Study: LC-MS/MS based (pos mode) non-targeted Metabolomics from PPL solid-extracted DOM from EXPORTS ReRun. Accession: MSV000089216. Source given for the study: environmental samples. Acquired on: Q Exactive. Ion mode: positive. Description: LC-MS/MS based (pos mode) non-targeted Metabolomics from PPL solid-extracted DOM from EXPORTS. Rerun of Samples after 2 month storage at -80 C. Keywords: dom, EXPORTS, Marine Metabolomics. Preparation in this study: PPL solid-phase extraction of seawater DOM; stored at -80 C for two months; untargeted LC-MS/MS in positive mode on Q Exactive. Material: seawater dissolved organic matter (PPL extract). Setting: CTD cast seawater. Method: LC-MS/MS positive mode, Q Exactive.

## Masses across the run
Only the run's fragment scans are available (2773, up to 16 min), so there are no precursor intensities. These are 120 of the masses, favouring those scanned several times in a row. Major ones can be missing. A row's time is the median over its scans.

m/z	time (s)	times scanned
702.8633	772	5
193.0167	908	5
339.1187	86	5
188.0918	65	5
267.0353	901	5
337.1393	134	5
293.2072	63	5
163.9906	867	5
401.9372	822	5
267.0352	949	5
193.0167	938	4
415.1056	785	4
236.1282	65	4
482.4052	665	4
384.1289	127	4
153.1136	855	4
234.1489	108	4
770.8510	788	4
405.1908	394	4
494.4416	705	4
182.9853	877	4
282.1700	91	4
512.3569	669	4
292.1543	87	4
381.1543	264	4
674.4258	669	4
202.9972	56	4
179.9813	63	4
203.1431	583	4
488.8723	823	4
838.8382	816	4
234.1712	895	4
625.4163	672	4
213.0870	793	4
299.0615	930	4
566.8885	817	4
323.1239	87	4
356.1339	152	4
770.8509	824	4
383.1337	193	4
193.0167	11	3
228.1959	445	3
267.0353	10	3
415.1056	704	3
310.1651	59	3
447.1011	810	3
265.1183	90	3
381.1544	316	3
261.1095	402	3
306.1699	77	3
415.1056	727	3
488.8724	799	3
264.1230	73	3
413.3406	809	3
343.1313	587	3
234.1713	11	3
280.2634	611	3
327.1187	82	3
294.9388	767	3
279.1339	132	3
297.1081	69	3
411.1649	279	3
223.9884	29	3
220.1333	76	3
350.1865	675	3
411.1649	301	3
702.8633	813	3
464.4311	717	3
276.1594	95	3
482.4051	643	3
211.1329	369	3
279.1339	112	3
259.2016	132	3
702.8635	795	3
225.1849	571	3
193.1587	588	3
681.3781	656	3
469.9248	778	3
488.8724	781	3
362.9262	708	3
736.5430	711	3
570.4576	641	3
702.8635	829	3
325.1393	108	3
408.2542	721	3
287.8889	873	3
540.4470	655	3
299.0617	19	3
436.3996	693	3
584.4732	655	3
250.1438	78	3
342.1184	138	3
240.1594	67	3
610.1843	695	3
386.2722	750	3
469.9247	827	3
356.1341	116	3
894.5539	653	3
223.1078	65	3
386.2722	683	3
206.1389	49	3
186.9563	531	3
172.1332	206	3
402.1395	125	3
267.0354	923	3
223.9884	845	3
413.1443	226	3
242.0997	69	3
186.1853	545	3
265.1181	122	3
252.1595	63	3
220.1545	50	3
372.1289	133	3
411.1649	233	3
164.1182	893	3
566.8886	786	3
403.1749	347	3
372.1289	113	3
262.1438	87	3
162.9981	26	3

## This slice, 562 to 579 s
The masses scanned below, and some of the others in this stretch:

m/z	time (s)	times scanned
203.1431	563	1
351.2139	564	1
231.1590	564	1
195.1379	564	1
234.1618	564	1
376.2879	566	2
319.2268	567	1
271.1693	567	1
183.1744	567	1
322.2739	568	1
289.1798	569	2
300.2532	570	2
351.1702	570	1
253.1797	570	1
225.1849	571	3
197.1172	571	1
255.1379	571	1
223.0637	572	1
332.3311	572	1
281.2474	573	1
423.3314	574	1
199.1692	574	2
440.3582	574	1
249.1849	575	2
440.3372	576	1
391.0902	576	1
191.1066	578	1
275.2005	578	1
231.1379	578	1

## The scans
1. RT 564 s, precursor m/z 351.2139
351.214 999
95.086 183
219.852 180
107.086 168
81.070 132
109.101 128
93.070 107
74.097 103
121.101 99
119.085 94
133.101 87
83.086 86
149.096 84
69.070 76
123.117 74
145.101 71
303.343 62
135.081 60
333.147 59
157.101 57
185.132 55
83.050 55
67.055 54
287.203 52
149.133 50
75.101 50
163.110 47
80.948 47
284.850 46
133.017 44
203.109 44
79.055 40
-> Best ion formula, uncertain: C18H32NaO5+. This spectrum alone may not be enough to confirm it.
Assigned peaks:
- 351.214 = C18H32NaO5+ (precursor)
- 163.110 = C9H16NaO+
- 157.101 = C12H13+
- 149.133 = C11H17+
- 149.096 = C10H13O+
- 145.101 = C11H13+
- 135.081 = C9H11O+
- 133.101 = C10H13+
- 123.117 = C9H15+
- 121.101 = C9H13+
- 119.085 = C9H11+
- 109.101 = C8H13+
- 107.086 = C8H11+
- 95.086 = C7H11+
- 93.070 = C7H9+
- 83.086 = C6H11+
- 83.050 = C5H7O+
- 81.070 = C6H9+
- 79.055 = C6H7+
- 69.070 = C5H9+
- 67.055 = C5H7+

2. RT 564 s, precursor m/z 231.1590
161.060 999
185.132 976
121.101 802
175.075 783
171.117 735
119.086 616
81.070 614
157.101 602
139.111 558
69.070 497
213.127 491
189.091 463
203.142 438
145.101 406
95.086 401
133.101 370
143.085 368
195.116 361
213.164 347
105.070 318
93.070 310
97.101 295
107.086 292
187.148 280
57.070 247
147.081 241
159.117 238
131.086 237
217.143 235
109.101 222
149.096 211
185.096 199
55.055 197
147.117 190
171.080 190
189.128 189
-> Best ion formula, uncertain: C12H23O4+.
Assigned peaks:
- 159.117 = C12H15+
- 149.096 = C10H13O+
- 147.117 = C11H15+
- 147.081 = C10H11O+
- 145.101 = C11H13+
- 143.085 = C11H11+
- 139.111 = C9H15O+
- 133.101 = C10H13+
- 131.086 = C10H11+
- 121.101 = C9H13+
- 119.086 = C9H11+
- 109.101 = C8H13+
- 107.086 = C8H11+
- 105.070 = C8H9+
- 97.101 = C7H13+
- 95.086 = C7H11+
- 93.070 = C7H9+
- 81.070 = C6H9+
- 69.070 = C5H9+
- 57.070 = C4H9+
- 55.055 = C4H7+

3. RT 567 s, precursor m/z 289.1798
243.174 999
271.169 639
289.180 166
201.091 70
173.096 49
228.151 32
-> Ion C18H25O3+, likely [M+H]+ of C18H24O3; structure open.
Assigned peaks:
- 289.180 = C18H25O3+ (precursor)
- 243.174 = C17H23O+
- 201.091 = C13H13O2+
- 173.096 = C12H13O+

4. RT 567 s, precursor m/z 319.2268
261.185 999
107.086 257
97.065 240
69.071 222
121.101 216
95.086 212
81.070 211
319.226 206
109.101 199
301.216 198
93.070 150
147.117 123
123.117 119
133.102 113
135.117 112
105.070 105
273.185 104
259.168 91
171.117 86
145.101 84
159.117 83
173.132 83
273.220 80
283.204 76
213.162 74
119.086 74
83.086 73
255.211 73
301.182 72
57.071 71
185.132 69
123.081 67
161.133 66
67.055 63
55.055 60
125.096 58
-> Ion formula C20H31O3+; adduct and structure open.
Assigned peaks:
- 319.226 = C20H31O3+ (precursor)
- 273.185 = C18H25O2+
- 261.185 = C17H25O2+
- 255.211 = C19H27+
- 173.132 = C13H17+
- 171.117 = C13H15+
- 161.133 = C12H17+
- 159.117 = C12H15+
- 147.117 = C11H15+
- 145.101 = C11H13+
- 135.117 = C10H15+
- 133.102 = C10H13+
- 125.096 = C8H13O+
- 123.117 = C9H15+
- 123.081 = C8H11O+
- 121.101 = C9H13+
- 119.086 = C9H11+
- 109.101 = C8H13+
- 107.086 = C8H11+
- 105.070 = C8H9+
- 97.065 = C6H9O+
- 95.086 = C7H11+
- 93.070 = C7H9+
- 83.086 = C6H11+
- 81.070 = C6H9+
- 69.071 = C5H9+
- 67.055 = C5H7+
- 57.071 = C4H9+
- 55.055 = C4H7+

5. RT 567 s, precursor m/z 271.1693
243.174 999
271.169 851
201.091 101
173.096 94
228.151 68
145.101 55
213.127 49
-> Comes out with scan 3, and the two masses fit one molecule, C18H24O3, as [M+H]+ there and [M+H-H2O]+ here. That would make the ion C18H23O2+.
Assigned peaks:
- 271.169 = C18H23O2+ (precursor)
- 243.174 = C17H23O+
- 213.127 = C15H17O+
- 201.091 = C13H13O2+
- 173.096 = C12H13O+
- 145.101 = C11H13+

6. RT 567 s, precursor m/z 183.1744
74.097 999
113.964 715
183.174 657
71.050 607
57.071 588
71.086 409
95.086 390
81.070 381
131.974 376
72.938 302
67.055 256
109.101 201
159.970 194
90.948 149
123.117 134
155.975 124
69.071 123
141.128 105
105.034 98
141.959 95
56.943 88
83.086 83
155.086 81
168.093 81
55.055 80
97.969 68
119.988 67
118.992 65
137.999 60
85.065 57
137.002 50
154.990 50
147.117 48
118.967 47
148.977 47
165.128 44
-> Ion formula C12H23O+; adduct and structure open.
Assigned peaks:
- 183.174 = C12H23O+ (precursor)
- 141.128 = C9H17O+
- 123.117 = C9H15+
- 109.101 = C8H13+
- 95.086 = C7H11+
- 85.065 = C5H9O+
- 83.086 = C6H11+
- 81.070 = C6H9+
- 71.086 = C5H11+
- 71.050 = C4H7O+
- 69.071 = C5H9+
- 67.055 = C5H7+
- 57.071 = C4H9+
- 55.055 = C4H7+

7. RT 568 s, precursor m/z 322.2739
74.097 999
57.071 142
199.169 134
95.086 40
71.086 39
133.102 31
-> Ion formula C20H36NO2+; adduct and structure open.
Assigned peaks:
- 199.169 = C12H23O2+
- 95.086 = C7H11+
- 74.097 = C4H12N+
- 57.071 = C4H9+

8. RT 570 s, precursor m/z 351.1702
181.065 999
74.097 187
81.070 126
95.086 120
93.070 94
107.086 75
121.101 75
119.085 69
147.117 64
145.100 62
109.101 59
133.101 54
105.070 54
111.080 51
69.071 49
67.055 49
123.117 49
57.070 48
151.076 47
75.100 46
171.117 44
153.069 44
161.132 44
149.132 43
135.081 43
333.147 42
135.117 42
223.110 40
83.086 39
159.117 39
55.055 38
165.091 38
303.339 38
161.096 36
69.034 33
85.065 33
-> Best ion formula, uncertain: C21H23N2O3+.
Assigned peaks:
- 181.065 = C13H9O+
- 171.117 = C13H15+
- 161.132 = C12H17+
- 151.076 = C9H11O2+
- 149.132 = C11H17+
- 147.117 = C11H15+
- 135.117 = C10H15+
- 135.081 = C9H11O+
- 133.101 = C10H13+
- 123.117 = C9H15+
- 121.101 = C9H13+
- 119.085 = C9H11+
- 111.080 = C7H11O+
- 109.101 = C8H13+
- 107.086 = C8H11+
- 105.070 = C8H9+
- 95.086 = C7H11+
- 93.070 = C7H9+
- 81.070 = C6H9+
- 74.097 = C4H12N+
- 69.071 = C5H9+
- 67.055 = C5H7+
- 57.070 = C4H9+

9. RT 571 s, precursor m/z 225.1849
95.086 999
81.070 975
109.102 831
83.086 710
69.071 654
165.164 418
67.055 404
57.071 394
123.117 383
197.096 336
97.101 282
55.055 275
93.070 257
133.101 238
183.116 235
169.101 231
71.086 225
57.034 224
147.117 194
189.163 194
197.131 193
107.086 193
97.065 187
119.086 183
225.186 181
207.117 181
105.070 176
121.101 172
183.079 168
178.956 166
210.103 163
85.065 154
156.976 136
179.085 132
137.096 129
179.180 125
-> Ion formula C14H25O2+; adduct and structure open.
Assigned peaks:
- 225.186 = C14H25O2+ (precursor)
- 179.180 = C13H23+
- 165.164 = C12H21+
- 147.117 = C11H15+
- 137.096 = C9H13O+
- 123.117 = C9H15+
- 121.101 = C9H13+
- 119.086 = C9H11+
- 109.102 = C8H13+
- 107.086 = C8H11+
- 105.070 = C8H9+
- 97.101 = C7H13+
- 97.065 = C6H9O+
- 95.086 = C7H11+
- 93.070 = C7H9+
- 85.065 = C5H9O+
- 83.086 = C6H11+
- 81.070 = C6H9+
- 71.086 = C5H11+
- 69.071 = C5H9+
- 67.055 = C5H7+
- 57.071 = C4H9+
- 57.034 = C3H5O+
- 55.055 = C4H7+

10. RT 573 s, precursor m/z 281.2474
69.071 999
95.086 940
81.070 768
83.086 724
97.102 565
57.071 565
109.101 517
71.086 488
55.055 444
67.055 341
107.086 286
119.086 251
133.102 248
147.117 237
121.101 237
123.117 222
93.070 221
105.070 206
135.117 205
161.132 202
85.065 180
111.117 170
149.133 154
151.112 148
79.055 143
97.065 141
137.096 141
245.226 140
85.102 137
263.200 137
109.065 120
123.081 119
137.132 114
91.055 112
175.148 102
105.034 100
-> Ion formula C18H33O2+; adduct and structure open. Class: Fatty Acyls.
Assigned peaks:
- 245.226 = C18H29+
- 151.112 = C10H15O+
- 149.133 = C11H17+
- 147.117 = C11H15+
- 137.132 = C10H17+
- 137.096 = C9H13O+
- 135.117 = C10H15+
- 133.102 = C10H13+
- 123.117 = C9H15+
- 123.081 = C8H11O+
- 121.101 = C9H13+
- 119.086 = C9H11+
- 111.117 = C8H15+
- 109.101 = C8H13+
- 109.065 = C7H9O+
- 107.086 = C8H11+
- 105.070 = C8H9+
- 97.102 = C7H13+
- 97.065 = C6H9O+
- 95.086 = C7H11+
- 93.070 = C7H9+
- 91.055 = C7H7+
- 85.102 = C6H13+
- 85.065 = C5H9O+
- 83.086 = C6H11+
- 81.070 = C6H9+
- 79.055 = C6H7+
- 71.086 = C5H11+
- 69.071 = C5H9+
- 67.055 = C5H7+
- 57.071 = C4H9+
- 55.055 = C4H7+

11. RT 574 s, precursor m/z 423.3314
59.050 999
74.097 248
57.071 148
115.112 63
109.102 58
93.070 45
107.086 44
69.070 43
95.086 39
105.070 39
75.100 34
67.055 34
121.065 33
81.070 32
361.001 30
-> Ion formula C22H47O7+; adduct and structure open. Class: Organooxygen compounds.
Assigned peaks:
- 115.112 = C7H15O+
- 109.102 = C8H13+
- 107.086 = C8H11+
- 93.070 = C7H9+
- 69.070 = C5H9+
- 59.050 = C3H7O+
- 57.071 = C4H9+
Chance of each structure for C22H46O7 [M+H]+:
- 0.22 CCCCOCC(C)OCC(C)OCC(C)OCC(C)OCC(C)OCC(C)O
- 0.06 CCCCOC(C)COC(C)COC(C)COC(C)COC(C)COC(C)CO
- 0.05 CC(C)COC(C)COC(C)COC(C)COC(C)COC(C)COC(C)CO
- 0.67 none of these

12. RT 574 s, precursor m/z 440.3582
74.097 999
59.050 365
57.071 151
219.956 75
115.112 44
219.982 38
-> Ion formula C22H50NO7+; adduct and structure open. Another ion of the same compound would help confirm this.
Assigned peaks:
- 115.112 = C7H15O+
- 59.050 = C3H7O+
- 57.071 = C4H9+

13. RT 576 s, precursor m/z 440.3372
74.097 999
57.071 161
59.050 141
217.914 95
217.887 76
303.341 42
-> Best ion formula, uncertain: C25H46NO5+.
Assigned peaks:
- 74.097 = C4H12N+
- 59.050 = C3H7O+
- 57.071 = C4H9+
Chance of each structure:
- 0.07 octadecyl 3,4,5-trihydroxybenzoate, CCCCCCCCCCCCCCCCCCOC(=O)c1cc(O)c(O)c(O)c1 as [M+NH4]+
- 0.05 Panclicin C, CCCCCCCC(CC1OC(=O)C1CCCCCCCC(C)C)OC(=O)CNC=O as [M+H]+
- 0.88 none of these

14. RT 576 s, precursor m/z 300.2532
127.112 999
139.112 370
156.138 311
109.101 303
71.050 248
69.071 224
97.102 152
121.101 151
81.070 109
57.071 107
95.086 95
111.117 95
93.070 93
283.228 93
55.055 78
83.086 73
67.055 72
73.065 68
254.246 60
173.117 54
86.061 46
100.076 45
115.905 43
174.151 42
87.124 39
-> Ion formula C17H34NO3+; adduct and structure open.
Assigned peaks:
- 283.228 = C17H31O3+
- 156.138 = C9H18NO+
- 139.112 = C9H15O+
- 127.112 = C8H15O+
- 121.101 = C9H13+
- 111.117 = C8H15+
- 109.101 = C8H13+
- 97.102 = C7H13+
- 95.086 = C7H11+
- 93.070 = C7H9+
- 83.086 = C6H11+
- 81.070 = C6H9+
- 73.065 = C4H9O+
- 71.050 = C4H7O+
- 69.071 = C5H9+
- 67.055 = C5H7+
- 57.071 = C4H9+
- 55.055 = C4H7+

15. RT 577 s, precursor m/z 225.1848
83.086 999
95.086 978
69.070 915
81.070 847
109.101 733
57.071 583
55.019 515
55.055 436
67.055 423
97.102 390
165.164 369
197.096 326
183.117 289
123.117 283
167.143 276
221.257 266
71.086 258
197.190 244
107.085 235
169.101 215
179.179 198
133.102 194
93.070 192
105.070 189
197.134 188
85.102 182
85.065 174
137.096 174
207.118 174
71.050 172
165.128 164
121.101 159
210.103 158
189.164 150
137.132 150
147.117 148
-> Ion formula C14H25O2+; adduct and structure open.
Assigned peaks:
- 197.190 = C13H25O+
- 189.164 = C14H21+
- 179.179 = C13H23+
- 167.143 = C11H19O+
- 165.164 = C12H21+
- 165.128 = C11H17O+
- 147.117 = C11H15+
- 137.132 = C10H17+
- 137.096 = C9H13O+
- 123.117 = C9H15+
- 121.101 = C9H13+
- 109.101 = C8H13+
- 107.085 = C8H11+
- 105.070 = C8H9+
- 97.102 = C7H13+
- 95.086 = C7H11+
- 93.070 = C7H9+
- 85.102 = C6H13+
- 85.065 = C5H9O+
- 83.086 = C6H11+
- 81.070 = C6H9+
- 71.086 = C5H11+
- 71.050 = C4H7O+
- 69.070 = C5H9+
- 67.055 = C5H7+
- 57.071 = C4H9+
- 55.055 = C4H7+
- 55.019 = C3H3O+

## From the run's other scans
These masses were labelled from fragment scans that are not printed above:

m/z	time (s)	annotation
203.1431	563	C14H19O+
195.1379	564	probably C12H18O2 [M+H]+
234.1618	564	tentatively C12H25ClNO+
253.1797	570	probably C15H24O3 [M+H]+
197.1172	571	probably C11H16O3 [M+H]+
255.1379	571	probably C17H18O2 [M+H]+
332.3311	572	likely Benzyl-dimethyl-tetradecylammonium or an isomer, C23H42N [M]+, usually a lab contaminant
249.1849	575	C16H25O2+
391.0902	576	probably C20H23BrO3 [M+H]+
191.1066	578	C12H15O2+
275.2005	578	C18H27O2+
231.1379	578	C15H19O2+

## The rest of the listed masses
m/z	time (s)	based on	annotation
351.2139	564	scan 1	tentatively C18H32NaO5+
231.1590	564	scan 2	tentatively C12H23O4+
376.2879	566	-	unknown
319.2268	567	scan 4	C20H31O3+
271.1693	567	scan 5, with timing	probably [M+H-H2O]+ of the molecule that gives 289.1798 (C18H24O3)
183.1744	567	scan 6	C12H23O+
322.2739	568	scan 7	C20H36NO2+
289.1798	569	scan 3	probably C18H24O3 [M+H]+
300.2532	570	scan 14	C17H34NO3+
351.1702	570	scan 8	tentatively C21H23N2O3+
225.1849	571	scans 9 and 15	C14H25O2+
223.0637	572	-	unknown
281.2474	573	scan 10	C18H33O2+
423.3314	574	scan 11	C22H47O7+
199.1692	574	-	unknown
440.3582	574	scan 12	probably C22H50NO7+
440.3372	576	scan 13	tentatively C25H46NO5+

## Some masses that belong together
- At 569 s, 2 masses probably come from one molecule, C18H24O3: 289.1798 [M+H]+ and 271.1693 [M+H-H2O]+.